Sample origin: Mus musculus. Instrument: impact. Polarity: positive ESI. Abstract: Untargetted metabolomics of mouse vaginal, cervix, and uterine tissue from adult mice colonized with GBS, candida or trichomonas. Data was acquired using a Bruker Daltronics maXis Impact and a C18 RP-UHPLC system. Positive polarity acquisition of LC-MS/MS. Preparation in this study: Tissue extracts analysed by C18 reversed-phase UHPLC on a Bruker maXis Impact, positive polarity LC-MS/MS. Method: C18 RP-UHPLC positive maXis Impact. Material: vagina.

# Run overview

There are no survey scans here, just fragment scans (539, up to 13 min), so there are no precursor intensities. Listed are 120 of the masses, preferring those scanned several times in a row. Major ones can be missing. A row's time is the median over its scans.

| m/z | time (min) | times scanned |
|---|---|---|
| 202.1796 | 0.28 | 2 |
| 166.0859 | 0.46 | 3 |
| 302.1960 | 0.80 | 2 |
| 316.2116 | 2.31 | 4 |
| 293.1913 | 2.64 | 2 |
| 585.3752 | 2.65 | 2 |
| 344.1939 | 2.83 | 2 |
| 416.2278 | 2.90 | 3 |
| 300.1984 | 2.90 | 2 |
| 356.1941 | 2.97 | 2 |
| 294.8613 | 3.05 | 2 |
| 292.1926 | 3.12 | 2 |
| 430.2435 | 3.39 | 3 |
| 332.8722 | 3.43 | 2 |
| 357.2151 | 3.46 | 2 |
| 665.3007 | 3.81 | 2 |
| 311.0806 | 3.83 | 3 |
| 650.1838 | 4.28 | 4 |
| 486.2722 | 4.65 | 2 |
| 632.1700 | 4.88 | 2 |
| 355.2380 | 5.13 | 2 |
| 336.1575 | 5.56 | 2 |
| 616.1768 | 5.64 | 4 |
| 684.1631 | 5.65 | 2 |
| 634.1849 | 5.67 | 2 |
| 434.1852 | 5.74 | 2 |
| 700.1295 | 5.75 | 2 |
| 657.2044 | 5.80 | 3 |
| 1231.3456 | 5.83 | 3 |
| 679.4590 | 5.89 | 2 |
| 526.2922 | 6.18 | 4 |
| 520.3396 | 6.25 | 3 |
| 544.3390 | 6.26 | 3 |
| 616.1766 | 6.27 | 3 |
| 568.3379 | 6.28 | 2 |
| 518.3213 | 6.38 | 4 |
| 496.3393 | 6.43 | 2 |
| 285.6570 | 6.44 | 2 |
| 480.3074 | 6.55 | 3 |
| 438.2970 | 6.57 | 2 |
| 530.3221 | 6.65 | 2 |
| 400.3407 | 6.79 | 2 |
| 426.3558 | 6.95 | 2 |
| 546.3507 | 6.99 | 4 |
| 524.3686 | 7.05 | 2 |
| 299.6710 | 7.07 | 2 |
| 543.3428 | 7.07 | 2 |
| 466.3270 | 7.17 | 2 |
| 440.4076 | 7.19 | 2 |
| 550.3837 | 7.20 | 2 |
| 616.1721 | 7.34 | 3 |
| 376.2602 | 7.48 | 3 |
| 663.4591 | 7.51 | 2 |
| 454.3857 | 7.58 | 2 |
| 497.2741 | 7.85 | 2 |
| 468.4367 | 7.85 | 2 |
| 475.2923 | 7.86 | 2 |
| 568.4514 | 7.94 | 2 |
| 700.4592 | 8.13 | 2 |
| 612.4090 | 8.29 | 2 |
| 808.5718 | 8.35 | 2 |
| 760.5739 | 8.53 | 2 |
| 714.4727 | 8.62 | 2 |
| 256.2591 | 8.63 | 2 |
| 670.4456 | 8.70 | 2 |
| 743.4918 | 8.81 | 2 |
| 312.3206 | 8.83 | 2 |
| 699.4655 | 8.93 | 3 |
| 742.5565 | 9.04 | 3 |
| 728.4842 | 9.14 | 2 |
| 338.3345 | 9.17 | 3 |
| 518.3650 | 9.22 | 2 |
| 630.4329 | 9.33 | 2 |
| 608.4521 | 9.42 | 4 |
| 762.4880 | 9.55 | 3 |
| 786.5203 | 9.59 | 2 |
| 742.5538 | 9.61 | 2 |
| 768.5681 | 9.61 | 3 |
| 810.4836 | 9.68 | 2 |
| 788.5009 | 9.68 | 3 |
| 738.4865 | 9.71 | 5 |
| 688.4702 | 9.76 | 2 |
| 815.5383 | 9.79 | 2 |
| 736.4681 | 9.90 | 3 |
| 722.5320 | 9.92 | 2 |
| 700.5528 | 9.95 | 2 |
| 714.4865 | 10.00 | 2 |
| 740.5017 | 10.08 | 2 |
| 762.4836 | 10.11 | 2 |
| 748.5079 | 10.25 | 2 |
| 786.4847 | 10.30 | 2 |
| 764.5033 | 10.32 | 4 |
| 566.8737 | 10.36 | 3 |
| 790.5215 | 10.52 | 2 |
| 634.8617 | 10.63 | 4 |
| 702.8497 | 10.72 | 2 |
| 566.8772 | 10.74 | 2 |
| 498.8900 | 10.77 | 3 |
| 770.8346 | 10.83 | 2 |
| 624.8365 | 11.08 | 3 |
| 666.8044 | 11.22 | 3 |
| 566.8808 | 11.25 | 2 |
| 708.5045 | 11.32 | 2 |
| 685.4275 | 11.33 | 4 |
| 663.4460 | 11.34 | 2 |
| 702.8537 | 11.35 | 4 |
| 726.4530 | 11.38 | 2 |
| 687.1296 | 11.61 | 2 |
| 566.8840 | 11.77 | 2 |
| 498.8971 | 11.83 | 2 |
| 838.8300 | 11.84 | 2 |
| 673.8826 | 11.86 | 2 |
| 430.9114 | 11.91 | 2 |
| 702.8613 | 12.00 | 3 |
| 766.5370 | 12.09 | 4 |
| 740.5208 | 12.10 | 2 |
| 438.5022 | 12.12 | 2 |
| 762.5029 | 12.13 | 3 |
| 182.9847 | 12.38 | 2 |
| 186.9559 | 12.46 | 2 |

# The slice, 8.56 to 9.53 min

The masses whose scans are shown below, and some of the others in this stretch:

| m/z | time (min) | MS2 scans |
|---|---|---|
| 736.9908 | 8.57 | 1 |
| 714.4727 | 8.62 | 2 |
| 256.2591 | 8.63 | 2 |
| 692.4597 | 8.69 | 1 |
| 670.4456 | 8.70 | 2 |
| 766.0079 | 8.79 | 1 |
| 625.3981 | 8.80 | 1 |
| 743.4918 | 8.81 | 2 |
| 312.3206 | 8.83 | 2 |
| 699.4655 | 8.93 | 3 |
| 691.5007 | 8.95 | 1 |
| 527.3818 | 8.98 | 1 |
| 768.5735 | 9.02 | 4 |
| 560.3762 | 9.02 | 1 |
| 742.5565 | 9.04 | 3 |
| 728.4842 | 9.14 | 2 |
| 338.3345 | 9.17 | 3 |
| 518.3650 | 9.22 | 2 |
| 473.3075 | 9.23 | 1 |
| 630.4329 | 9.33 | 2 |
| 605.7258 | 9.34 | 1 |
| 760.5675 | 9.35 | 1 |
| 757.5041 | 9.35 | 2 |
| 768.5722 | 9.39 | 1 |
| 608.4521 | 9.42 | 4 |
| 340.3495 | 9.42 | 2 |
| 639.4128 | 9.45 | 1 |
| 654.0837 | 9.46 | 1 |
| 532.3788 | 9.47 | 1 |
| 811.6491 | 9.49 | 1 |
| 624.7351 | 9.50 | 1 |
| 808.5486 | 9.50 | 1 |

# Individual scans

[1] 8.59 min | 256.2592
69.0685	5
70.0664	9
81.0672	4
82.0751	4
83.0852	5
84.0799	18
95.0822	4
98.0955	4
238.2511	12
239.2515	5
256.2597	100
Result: Unassigned.

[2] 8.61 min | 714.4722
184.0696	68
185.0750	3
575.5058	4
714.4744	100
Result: Ion formula probably C38H69NO9P+. A better scan would help confirm this.

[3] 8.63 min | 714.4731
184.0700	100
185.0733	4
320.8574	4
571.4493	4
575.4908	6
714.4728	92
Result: Ion formula probably C38H69NO9P+. A better scan would help confirm this.

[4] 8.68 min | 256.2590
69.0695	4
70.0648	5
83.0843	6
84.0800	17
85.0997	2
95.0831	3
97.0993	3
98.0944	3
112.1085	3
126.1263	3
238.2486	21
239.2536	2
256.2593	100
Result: Precursor loses H2O to 238.2486.

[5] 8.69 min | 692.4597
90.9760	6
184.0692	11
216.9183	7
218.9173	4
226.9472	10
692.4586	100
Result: Ion formula probably C39H67NO7P+. A better scan would help confirm this.

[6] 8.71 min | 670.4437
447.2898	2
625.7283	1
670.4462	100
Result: Ion formula probably C36H65NO8P+. A better scan would help confirm this. Estimated probability 0.72.

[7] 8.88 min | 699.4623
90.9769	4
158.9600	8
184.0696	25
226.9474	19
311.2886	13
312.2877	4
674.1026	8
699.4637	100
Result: Ion formula probably C37H68N2O8P+. A better scan would help confirm this.

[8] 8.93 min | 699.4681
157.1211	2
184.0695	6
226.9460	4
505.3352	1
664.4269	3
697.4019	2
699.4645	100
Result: Ion formula probably C37H68N2O8P+. A better scan would help confirm this.

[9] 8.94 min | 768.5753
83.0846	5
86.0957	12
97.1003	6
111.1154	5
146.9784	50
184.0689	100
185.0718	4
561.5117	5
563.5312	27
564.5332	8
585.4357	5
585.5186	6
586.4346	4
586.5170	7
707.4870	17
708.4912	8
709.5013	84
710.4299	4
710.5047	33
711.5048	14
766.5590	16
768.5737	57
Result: Precursor loses C3H9N to 709.5013. Small ions: 97.1003 C7H13+, 86.0957 C5H12N+.

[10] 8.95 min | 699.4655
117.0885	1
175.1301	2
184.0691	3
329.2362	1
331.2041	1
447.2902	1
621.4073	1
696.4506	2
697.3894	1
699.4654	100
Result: Ion formula probably C37H68N2O8P+. A better scan would help confirm this.

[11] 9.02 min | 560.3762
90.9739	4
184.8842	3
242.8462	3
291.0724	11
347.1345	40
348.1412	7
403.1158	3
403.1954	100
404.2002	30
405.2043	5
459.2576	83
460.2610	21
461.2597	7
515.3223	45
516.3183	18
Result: Ranked ion formulas (unconfirmed): C29H54NO9+, score 0.21.

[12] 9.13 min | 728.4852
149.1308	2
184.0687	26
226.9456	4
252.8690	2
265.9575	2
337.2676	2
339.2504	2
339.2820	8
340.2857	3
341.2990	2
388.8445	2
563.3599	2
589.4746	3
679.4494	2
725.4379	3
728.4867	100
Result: Ion formula probably C39H71NO9P+. A better scan would help confirm this.

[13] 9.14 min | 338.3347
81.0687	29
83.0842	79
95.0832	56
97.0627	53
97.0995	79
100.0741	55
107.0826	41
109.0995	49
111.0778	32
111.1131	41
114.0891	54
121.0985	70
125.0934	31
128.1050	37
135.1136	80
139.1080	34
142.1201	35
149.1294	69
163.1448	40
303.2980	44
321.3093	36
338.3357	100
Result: Precursor loses NH3 to 321.3093, H2O + NH3 to 303.2980. Small ions: 97.0995 C7H13+, 83.0842 C6H11+.

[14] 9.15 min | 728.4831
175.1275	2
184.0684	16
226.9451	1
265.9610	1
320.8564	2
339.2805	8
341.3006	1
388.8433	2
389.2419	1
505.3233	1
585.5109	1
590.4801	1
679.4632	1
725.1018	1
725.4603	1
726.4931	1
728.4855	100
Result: Ion formula probably C39H71NO9P+.

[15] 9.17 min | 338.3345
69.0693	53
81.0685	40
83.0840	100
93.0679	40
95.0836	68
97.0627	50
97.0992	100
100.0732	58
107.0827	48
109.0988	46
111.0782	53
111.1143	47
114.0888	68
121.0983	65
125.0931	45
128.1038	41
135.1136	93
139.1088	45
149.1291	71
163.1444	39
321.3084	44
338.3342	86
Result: Precursor loses NH3 to 321.3084. Small ions: 83.0840 C6H11+, 69.0693 C5H9+.

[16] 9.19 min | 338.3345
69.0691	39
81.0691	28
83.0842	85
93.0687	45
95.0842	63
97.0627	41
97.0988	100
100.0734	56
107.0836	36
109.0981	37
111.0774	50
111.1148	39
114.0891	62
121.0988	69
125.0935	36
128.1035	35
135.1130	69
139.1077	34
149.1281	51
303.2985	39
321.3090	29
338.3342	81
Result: Precursor loses NH3 to 321.3090, H2O + NH3 to 303.2985. Small ions: 83.0842 C6H11+, 69.0691 C5H9+.

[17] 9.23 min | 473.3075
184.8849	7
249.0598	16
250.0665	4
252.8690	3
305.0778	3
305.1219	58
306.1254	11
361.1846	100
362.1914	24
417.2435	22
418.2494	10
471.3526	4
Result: Precursor loses C4H8 to 417.2435. Ranked ion formulas (unconfirmed): C25H45O8+, score 0.19.

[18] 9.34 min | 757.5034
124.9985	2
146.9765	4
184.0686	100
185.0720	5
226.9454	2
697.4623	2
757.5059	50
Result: A weak lead: PS O-34:5, C40H70NO9P, [M+NH4]+. A better scan would help confirm this. Estimated probability 0.50.

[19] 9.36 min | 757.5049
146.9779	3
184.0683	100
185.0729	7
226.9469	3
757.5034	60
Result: A weak lead: PS O-34:5, C40H70NO9P, [M+NH4]+. A better scan would help confirm this. Estimated probability 0.56.

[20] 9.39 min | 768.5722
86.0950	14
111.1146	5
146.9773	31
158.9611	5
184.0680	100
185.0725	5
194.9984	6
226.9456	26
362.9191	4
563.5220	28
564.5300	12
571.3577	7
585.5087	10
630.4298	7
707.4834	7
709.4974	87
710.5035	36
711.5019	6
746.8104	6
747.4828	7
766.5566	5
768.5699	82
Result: Precursor loses C3H9N to 709.4974. Small ions: 86.0950 C5H12N+.

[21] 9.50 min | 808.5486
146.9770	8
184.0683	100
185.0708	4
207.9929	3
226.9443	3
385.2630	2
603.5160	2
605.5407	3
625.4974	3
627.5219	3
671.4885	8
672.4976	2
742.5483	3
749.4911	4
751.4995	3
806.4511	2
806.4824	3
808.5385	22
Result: Ion formula probably C45H79NO9P+. A better scan would help confirm this. Much of the strong signal is not assigned to this ion.

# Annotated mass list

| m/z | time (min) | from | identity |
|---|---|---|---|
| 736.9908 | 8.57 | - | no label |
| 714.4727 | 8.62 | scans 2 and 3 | tentatively C38H69NO9P+ |
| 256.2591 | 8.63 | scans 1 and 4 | no label |
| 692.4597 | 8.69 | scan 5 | tentatively C39H67NO7P+ |
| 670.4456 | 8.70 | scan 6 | tentatively C36H65NO8P+ |
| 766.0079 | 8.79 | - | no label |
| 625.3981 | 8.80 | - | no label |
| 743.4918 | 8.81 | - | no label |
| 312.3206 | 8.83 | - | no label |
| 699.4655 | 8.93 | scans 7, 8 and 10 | tentatively C37H68N2O8P+ |
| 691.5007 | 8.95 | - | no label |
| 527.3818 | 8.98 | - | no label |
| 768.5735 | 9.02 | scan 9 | no label |
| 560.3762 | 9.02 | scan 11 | no label |
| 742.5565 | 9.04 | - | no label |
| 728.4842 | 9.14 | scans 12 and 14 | tentatively C39H71NO9P+ |
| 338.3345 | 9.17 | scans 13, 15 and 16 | no label |
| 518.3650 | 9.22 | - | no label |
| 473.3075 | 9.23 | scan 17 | no label |
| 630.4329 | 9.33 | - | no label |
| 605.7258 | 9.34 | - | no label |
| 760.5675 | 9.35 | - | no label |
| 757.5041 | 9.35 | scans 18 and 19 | tentatively PS O-34:5, C40H70NO9P [M+NH4]+ |
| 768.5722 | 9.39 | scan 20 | no label |
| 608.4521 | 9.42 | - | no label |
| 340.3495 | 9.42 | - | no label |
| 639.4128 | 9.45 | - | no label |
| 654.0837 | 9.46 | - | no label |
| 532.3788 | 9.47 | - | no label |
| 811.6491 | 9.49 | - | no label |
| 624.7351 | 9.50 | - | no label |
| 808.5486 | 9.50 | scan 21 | tentatively C45H79NO9P+ (the spectrum may be mixed) |